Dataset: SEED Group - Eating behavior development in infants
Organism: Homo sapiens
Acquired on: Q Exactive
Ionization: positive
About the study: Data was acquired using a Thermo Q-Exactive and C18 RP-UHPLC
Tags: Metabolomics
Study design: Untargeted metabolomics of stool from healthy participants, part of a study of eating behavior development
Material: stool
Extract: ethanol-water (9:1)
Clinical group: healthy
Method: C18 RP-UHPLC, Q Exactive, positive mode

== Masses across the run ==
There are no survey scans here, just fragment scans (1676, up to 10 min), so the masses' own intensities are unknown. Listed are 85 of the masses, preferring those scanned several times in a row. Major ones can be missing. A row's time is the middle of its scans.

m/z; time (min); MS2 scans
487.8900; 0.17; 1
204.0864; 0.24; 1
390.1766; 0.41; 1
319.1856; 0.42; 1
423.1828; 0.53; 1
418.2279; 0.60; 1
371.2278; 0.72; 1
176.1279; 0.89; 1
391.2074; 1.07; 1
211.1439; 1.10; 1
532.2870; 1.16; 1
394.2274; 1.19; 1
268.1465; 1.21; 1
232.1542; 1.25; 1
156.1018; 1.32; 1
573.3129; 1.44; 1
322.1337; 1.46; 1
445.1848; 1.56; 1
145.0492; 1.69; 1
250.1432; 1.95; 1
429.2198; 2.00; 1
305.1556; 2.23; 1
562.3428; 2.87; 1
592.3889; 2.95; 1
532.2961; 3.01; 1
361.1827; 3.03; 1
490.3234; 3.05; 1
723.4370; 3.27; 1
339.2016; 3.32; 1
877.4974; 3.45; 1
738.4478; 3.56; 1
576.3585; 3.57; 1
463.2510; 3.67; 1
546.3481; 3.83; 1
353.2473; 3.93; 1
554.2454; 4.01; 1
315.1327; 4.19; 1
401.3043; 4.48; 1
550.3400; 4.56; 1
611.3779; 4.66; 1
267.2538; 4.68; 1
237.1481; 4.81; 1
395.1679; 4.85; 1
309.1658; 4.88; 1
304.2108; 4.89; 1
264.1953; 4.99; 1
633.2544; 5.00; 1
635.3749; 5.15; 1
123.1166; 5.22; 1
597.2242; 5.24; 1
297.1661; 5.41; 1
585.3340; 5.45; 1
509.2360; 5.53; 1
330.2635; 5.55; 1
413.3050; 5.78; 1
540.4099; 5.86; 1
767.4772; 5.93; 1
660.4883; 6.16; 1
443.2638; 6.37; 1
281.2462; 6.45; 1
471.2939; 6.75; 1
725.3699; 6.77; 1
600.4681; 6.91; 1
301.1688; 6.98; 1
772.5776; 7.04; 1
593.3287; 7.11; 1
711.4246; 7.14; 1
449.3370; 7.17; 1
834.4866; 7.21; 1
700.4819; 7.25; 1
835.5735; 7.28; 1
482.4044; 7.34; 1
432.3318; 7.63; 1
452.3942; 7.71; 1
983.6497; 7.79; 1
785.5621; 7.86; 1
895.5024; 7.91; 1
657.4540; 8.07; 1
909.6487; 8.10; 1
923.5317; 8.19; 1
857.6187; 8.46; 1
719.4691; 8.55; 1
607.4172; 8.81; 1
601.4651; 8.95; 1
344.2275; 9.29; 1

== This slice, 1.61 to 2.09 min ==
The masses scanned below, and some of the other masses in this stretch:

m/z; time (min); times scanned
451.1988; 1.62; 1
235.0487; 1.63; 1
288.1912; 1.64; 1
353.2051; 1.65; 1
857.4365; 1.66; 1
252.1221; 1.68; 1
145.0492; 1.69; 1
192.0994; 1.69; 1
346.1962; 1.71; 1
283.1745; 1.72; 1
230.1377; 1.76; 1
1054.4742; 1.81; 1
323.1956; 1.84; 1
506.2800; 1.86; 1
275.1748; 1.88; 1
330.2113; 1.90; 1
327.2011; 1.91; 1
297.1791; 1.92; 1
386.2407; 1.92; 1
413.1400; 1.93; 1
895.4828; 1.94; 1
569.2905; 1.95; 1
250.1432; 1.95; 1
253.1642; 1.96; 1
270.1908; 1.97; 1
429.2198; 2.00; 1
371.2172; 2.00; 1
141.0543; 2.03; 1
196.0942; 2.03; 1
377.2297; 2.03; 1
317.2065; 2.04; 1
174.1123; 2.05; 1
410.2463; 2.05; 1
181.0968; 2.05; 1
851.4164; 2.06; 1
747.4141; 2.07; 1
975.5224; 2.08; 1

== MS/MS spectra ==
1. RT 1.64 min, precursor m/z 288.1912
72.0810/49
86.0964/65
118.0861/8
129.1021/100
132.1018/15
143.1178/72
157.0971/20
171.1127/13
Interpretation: Likely formula C13H25N3O4 ([M+H]+, ion C13H26N3O4+). Confidence 0.96. Likely class: Carboxylic acids and derivatives.
Ranked candidates for C13H25N3O4 [M+H]+:
  0.32 Gly-Val-Leu, CC(C)CC(NC(=O)C(NC(=O)CN)C(C)C)C(=O)O
  0.07 Gly-Val-Ile, CCC(C)C(NC(=O)C(NC(=O)CN)C(C)C)C(=O)O
  0.61 none of these
Annotated peaks:
  171.1127: C8H15N2O2+ loss of C5H11NO2
  157.0971: C7H13N2O2+ loss of C6H13NO2
  143.1178: C7H15N2O+ loss of C6H11NO3
  132.1018: C6H14NO2+ loss of C7H12N2O2
  129.1021: C6H13N2O+ loss of C7H13NO3
  118.0861: C5H12NO2+ loss of C8H14N2O2
  86.0964: C5H12N+
  72.0810: C4H10N+

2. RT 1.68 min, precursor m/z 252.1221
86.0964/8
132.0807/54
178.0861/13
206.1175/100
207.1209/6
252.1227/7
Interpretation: Likely formula C13H17NO4 ([M+H]+, ion C13H18NO4+). Confidence 0.97. Likely class: Carboxylic acids and derivatives.
Ranked candidates for C13H17NO4 [M+H]+:
  0.19 2-[(2-ethoxy-2-oxoethyl)amino]-3-phenylpropanoic acid, CCOC(=O)CNC(Cc1ccccc1)C(=O)O
  0.13 2-[(2-ethoxyacetyl)amino]-3-phenylpropanoic acid, CCOCC(=O)NC(Cc1ccccc1)C(=O)O
  0.68 none of these
Annotated peaks:
  252.1227: C13H18NO4+ precursor
  206.1175: C12H16NO2+ loss of CH2O2
  178.0861: C10H12NO2+ loss of C3H6O2
  132.0807: C9H10N+ loss of C4H8O4
  86.0964: C5H12N+ loss of C8H6O4

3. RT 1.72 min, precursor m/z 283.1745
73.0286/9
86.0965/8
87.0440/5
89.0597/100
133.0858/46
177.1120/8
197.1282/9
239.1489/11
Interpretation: Level 3: C12H26O7 | [M+H]+ | Hexaethylene glycol or isomer | OCCOCCOCCOCCOCCOCCO. Class: Organic oxygen compounds > Organooxygen compounds.
Annotated peaks:
  239.1489: C10H23O6+ loss of C2H4O
  177.1120: C8H17O4+ loss of C4H10O3
  89.0597: C4H9O2+ loss of C8H18O5
  87.0440: C4H7O2+

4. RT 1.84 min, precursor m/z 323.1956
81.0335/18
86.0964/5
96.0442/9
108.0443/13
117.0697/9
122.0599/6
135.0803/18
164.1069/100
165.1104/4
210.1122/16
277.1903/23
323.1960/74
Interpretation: The ion is C17H27N2O4+. Confidence 0.98. Likely class: Carboxylic acids and derivatives.
Annotated peaks:
  323.1960: C17H27N2O4+ precursor
  277.1903: C16H25N2O2+ loss of CH2O2
  210.1122: C11H16NO3+ loss of C6H11NO
  164.1069: C10H14NO+ loss of C7H13NO3
  135.0803: C9H11O+ loss of C8H16N2O3
  122.0599: C7H8NO+
  117.0697: C9H9+
  108.0443: C6H6NO+
  96.0442: C5H6NO+
  86.0964: C5H12N+
  81.0335: C5H5O+

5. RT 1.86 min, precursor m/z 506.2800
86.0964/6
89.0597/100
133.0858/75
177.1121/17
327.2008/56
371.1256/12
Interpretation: Likely formula C20H40O13 ([M+NH4]+, ion C20H44NO13+). Confidence 0.95. Likely class: Organooxygen compounds.
Ranked candidates for C20H40O13 [M+NH4]+:
  0.20 OCCOCCOCCOCCOCCOCCOCCOC1OC(CO)C(O)C(O)C1O (in silico)
  0.80 none of these
Annotated peaks:
  327.2008: C14H31O8+ loss of C6H13NO5
  177.1121: C8H17O4+
  89.0597: C4H9O2+

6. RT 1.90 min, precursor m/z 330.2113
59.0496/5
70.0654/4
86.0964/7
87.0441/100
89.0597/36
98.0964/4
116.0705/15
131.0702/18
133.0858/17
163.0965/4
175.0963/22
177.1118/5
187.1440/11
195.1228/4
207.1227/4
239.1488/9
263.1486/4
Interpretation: The ion is C13H32NO8+. Another ion of the same compound would help confirm this. Confidence 0.94.
Annotated peaks:
  263.1486: C12H23O6+
  239.1488: C10H23O6+ loss of C3H9NO2
  195.1228: C8H19O5+ loss of C5H13NO3
  177.1118: C8H17O4+
  175.0963: C8H15O4+
  163.0965: C7H15O4+
  131.0702: C6H11O3+
  116.0705: C5H10NO2+
  98.0964: C6H12N+
  89.0597: C4H9O2+
  87.0441: C4H7O2+
  86.0964: C5H12N+
  70.0654: C4H8N+
  59.0496: C3H7O+

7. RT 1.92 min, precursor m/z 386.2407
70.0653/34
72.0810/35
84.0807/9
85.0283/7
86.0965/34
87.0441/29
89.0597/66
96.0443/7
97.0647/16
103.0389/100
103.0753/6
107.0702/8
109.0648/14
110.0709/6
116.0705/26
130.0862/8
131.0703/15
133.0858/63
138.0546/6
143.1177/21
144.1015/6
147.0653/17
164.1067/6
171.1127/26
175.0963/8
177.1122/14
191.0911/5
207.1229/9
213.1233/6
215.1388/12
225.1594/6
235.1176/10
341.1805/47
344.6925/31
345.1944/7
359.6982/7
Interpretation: The ion is C16H36NO9+. Confidence 0.96.
Annotated peaks:
  341.1805: C14H29O9+ loss of C2H7N
  207.1229: C9H19O5+ loss of C7H17NO4
  191.0911: C8H15O5+
  177.1122: C8H17O4+
  175.0963: C8H15O4+
  164.1067: C10H14NO+
  147.0653: C6H11O4+
  131.0703: C6H11O3+
  109.0648: C7H9O+
  107.0702: C4H11O3+
  103.0753: C5H11O2+
  103.0389: C4H7O3+
  97.0647: C6H9O+
  89.0597: C4H9O2+
  87.0441: C4H7O2+
  85.0283: C4H5O2+

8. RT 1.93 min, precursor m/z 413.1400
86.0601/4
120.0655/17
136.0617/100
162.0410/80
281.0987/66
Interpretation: Level 2: N6-Threonylcarbamoyladenosine | C15H20N6O8 | [M+H]+ | CC(O)C(NC(=O)Nc1ncnc2c1ncn2C1OC(CO)C(O)C1O)C(=O)O A positional isomer or stereoisomer could give the same spectrum. (Nucleosides, nucleotides, and analogues / Purine nucleosides).
Annotated peaks:
  281.0987: C10H13N6O4+ from *n1cnc2c(NC(=O)NC(C(=O)O)C(C)O)ncnc21
  162.0410: C6H4N5O+
  136.0617: C5H6N5+ protonated adenine
  120.0655: C4H10NO3+ from *NC(C(=O)O)C(C)O

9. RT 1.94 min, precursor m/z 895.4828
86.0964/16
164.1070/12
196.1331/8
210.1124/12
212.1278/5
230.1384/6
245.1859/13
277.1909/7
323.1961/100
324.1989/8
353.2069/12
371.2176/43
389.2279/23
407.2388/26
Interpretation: Low-mass fragments fit 164.1070 C10H14NO+, 86.0964 C5H12N+. Possible markers: 86.0964 (leucine or isoleucine immonium). Formula: undetermined. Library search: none.

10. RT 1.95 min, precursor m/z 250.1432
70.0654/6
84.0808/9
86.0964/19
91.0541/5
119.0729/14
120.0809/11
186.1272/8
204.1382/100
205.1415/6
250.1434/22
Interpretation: The ion is C14H20NO3+. Confidence 0.99. Likely class: Carboxylic acids and derivatives.
Annotated peaks:
  250.1434: C14H20NO3+ precursor
  204.1382: C13H18NO+ loss of CH2O2
  186.1272: C13H16N+ loss of CH2O2 + H2O
  120.0809: C8H10N+ loss of C6H10O3
  119.0729: C8H9N+•
  91.0541: C7H7+ loss of C7H13NO3
  86.0964: C5H12N+ loss of C9H8O3
  84.0808: C5H10N+ loss of C9H10O3
  70.0654: C4H8N+ loss of C10H12O3

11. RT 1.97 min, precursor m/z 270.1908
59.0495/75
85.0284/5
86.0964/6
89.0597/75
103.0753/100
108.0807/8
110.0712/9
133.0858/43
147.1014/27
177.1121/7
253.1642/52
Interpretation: [M+NH4]+ of C11H24O6: 2,5,8,11,14-Pentaoxahexadecan-16-ol, COCCOCCOCCOCCOCCO. Confidence 0.90. Likely class: Organooxygen compounds.
Ranked candidates for C11H24O6 [M+NH4]+:
  0.90 2,5,8,11,14-Pentaoxahexadecan-16-ol, COCCOCCOCCOCCOCCO
  0.10 none of these
Annotated peaks:
  253.1642: C11H25O6+ loss of NH3
  177.1121: C8H17O4+
  147.1014: C7H15O3+ from *CCOCCOCCOC
  103.0753: C5H11O2+ from *CCOCCOC
  89.0597: C4H9O2+
  85.0284: C4H5O2+
  59.0495: C3H7O+

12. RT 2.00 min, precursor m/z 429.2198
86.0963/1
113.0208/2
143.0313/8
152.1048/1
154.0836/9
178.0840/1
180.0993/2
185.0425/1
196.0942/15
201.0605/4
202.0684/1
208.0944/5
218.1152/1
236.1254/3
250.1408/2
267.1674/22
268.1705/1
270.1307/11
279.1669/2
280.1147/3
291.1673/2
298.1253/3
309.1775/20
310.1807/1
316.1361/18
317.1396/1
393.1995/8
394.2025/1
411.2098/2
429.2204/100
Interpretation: Likely formula C18H34N2O8 ([M+Na]+, ion C18H34N2NaO8+). Confidence 0.97. Likely class: Carboxylic acids and derivatives.
Annotated peaks:
  429.2204: C18H34N2NaO8+ precursor
  411.2098: C18H32N2NaO7+ loss of H2O
  316.1361: C12H23NNaO7+ loss of C6H11NO
  309.1775: C14H26N2NaO4+ loss of C4H8O4
  298.1253: C12H21NNaO6+ loss of C6H13NO2
  291.1673: C14H24N2NaO3+ loss of C4H10O5
  280.1147: C12H19NNaO5+ loss of C6H15NO3
  279.1669: C13H24N2NaO3+ loss of C5H10O5
  270.1307: C11H21NNaO5+ loss of C7H13NO3
  267.1674: C12H24N2NaO3+ loss of C6H10O5
  250.1408: C12H21NNaO3+ loss of C6H13NO5
  236.1254: C11H19NNaO3+ loss of C7H15NO5
  218.1152: C11H17NNaO2+
  208.0944: C9H15NNaO3+
  202.0684: C6H13NNaO5+
  201.0605: C5H13O8+
  196.0942: C8H15NNaO3+
  185.0425: C6H10NaO5+
  180.0993: C8H15NNaO2+
  178.0840: C8H13NNaO2+
  154.0836: C6H13NNaO2+
  152.1048: C7H15NNaO+
  143.0313: C4H8NaO4+
  113.0208: C3H6NaO3+
  86.0963: C5H12N+

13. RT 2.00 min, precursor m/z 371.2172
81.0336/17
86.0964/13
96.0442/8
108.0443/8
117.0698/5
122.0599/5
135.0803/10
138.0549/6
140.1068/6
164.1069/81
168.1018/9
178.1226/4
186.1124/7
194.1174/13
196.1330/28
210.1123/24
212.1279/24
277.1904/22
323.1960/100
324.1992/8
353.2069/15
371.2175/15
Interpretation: Best ion formula, uncertain: C18H31N2O6+. Confidence 0.59.
Annotated peaks:
  371.2175: C18H31N2O6+ precursor
  353.2069: C18H29N2O5+ loss of H2O
  323.1960: C17H27N2O4+ loss of CH4O2
  277.1904: C16H25N2O2+ loss of C2H6O4
  212.1279: C11H18NO3+ loss of C7H13NO3
  210.1123: C11H16NO3+ loss of C7H15NO3
  196.1330: C11H18NO2+ loss of C7H13NO4
  194.1174: C11H16NO2+ loss of C7H15NO4
  186.1124: C9H16NO3+ loss of C9H15NO3
  178.1226: C11H16NO+ loss of C7H15NO5
  168.1018: C9H14NO2+
  164.1069: C10H14NO+
  140.1068: C8H14NO+
  138.0549: C7H8NO2+
  135.0803: C9H11O+
  122.0599: C7H8NO+
  117.0698: C9H9+
  108.0443: C6H6NO+
  96.0442: C5H6NO+
  86.0964: C5H12N+
  81.0336: C5H5O+

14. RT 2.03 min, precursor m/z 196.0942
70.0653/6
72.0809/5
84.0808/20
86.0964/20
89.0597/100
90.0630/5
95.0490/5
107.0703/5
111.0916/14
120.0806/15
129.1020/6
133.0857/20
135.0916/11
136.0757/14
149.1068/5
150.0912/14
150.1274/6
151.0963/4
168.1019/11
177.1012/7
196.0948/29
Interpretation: Likely formula C8H15NO3 ([M+Na]+, ion C8H15NNaO3+). Confidence 0.91. Likely class: Carboxylic acids and derivatives. Another ion of the same compound would help confirm this.
Annotated peaks:
  196.0948: C8H15NNaO3+ precursor
  136.0757: C8H10NO+
  120.0806: C8H10N+
  107.0703: C4H11O3+ loss of C4H4NNa
  95.0490: C6H7O+
  89.0597: C4H9O2+ loss of C4H6NNaO
  86.0964: C5H12N+ loss of C3H3NaO3
  84.0808: C5H10N+ loss of C3H5NaO3
  72.0809: C4H10N+ loss of C4H5NaO3
  70.0653: C4H8N+ loss of C4H7NaO3

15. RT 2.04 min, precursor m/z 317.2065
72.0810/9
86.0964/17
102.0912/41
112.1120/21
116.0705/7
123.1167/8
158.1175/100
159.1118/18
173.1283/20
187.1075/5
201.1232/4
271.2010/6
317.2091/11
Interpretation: Likely formula C15H28N2O5 ([M+H]+, ion C15H29N2O5+). Confidence 0.96. Likely class: Carboxylic acids and derivatives.
Annotated peaks:
  317.2091: C15H29N2O5+ precursor
  271.2010: C14H27N2O3+ loss of CH2O2
  201.1232: C9H17N2O3+ loss of C6H12O2
  187.1075: C8H15N2O3+ loss of C7H14O2
  173.1283: C8H17N2O2+ loss of C7H12O3
  159.1118: C7H15N2O2+ loss of C8H14O3
  158.1175: C8H16NO2+ loss of C7H13NO3
  123.1167: C9H15+ loss of C6H14N2O5
  116.0705: C5H10NO2+
  112.1120: C7H14N+
  102.0912: C5H12NO+
  86.0964: C5H12N+
  72.0810: C4H10N+

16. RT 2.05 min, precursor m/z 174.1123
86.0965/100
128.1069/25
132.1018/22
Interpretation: Appears at about the same time as scan 14, and together they fit one molecule, C8H15NO3, as [M+Na]+ there and [M+H]+ here. Putatively N-acetyl-l-leucine (C8H15NO3, [M+H]+): CC(=O)NC(CC(C)C)C(=O)O Alternative with the same formula: N-Acetyl-D-allo-isoleucine (CCC(C)C(NC(C)=O)C(=O)O). (Carboxylic acids and derivatives).
Annotated peaks:
  132.1018: C6H14NO2+ loss of C2H2O
  128.1069: C7H14NO+ loss of CH2O2
  86.0965: C5H12N+ loss of C3H4O3

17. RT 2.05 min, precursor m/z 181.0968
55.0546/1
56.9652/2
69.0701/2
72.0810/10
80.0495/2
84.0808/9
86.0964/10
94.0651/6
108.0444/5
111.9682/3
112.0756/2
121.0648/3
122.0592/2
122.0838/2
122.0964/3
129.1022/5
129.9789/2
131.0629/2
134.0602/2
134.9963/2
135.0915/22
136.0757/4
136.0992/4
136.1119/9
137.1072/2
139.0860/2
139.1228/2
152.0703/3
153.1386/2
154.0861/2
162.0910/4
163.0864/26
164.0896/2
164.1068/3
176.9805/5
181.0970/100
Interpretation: The ion is C9H13N2O2+. Confidence 0.99.
Annotated peaks:
  181.0970: C9H13N2O2+ precursor
  163.0864: C9H11N2O+ loss of H2O
  154.0861: C8H12NO2+ loss of HCN
  152.0703: C8H10NO2+ loss of CH3N
  139.0860: C7H11N2O+ loss of C2H2O
  137.1072: C8H13N2+ loss of CO2
  136.0992: C8H12N2+•
  136.0757: C8H10NO+ loss of CH3NO
  135.0915: C8H11N2+ loss of CH2O2
  134.0602: C8H8NO+ loss of CH5NO
  122.0964: C8H12N+ loss of CHNO2
  122.0592: C7H8NO+ loss of C2H5NO
  121.0648: C8H9O+ loss of CH4N2O
  112.0756: C6H10NO+ loss of C3H3NO
  108.0444: C6H6NO+ loss of C3H7NO
  94.0651: C6H8N+ loss of C3H5NO2
  84.0808: C5H10N+ loss of C4H3NO2
  80.0495: C5H6N+ loss of C4H7NO2
  72.0810: C4H10N+ loss of C5H3NO2
  69.0701: C5H9+ loss of C4H4N2O2
  55.0546: C4H7+ loss of C5H6N2O2

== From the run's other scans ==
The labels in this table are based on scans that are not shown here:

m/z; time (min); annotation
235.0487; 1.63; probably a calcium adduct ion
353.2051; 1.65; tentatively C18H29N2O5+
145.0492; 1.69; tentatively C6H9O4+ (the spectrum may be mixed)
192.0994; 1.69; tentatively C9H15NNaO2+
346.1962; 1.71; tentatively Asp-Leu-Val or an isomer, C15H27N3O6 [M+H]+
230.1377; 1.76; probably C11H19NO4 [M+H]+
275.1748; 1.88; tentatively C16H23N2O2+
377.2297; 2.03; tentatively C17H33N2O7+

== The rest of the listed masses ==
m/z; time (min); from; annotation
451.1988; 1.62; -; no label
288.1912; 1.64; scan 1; probably C13H25N3O4 [M+H]+
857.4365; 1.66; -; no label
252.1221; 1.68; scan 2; probably C13H17NO4 [M+H]+
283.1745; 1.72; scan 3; tentatively Hexaethylene glycol or an isomer, C12H26O7 [M+H]+, usually a lab contaminant
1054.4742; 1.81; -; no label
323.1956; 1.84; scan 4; C17H27N2O4+
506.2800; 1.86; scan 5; probably C20H40O13 [M+NH4]+
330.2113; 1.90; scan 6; probably C13H32NO8+
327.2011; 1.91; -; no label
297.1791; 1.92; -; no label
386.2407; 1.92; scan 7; C16H36NO9+
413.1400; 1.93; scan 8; putatively N6-Threonylcarbamoyladenosine, C15H20N6O8 [M+H]+
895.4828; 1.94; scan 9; no label
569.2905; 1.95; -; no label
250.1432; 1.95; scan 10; C14H20NO3+
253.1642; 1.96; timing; probably [M+H]+ of the molecule that gives 270.1908 (2,5,8,11,14-Pentaoxahexadecan-16-ol), usually a lab contaminant
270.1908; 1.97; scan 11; 2,5,8,11,14-Pentaoxahexadecan-16-ol, C11H24O6 [M+NH4]+, usually a lab contaminant
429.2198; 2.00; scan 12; probably C18H34N2O8 [M+Na]+
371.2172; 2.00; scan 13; tentatively C18H31N2O6+
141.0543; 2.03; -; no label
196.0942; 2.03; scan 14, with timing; probably [M+Na]+ of the molecule that gives 174.1123 (putatively N-acetyl-l-leucine or an isomer)
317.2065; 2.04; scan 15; probably C15H28N2O5 [M+H]+
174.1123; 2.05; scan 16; putatively N-acetyl-l-leucine or an isomer, C8H15NO3 [M+H]+
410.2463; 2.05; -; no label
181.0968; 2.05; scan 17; C9H13N2O2+
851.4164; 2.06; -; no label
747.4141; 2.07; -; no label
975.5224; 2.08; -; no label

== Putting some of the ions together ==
- At 1.97 min, 2 masses probably come from one molecule, 2,5,8,11,14-Pentaoxahexadecan-16-ol (C11H24O6), usually a lab contaminant: 270.1908 [M+NH4]+ and 253.1642 [M+H]+.
- At 2.05 min, 2 masses probably come from one molecule, putatively N-acetyl-l-leucine or an isomer (C8H15NO3): 174.1123 [M+H]+ and 196.0942 [M+Na]+.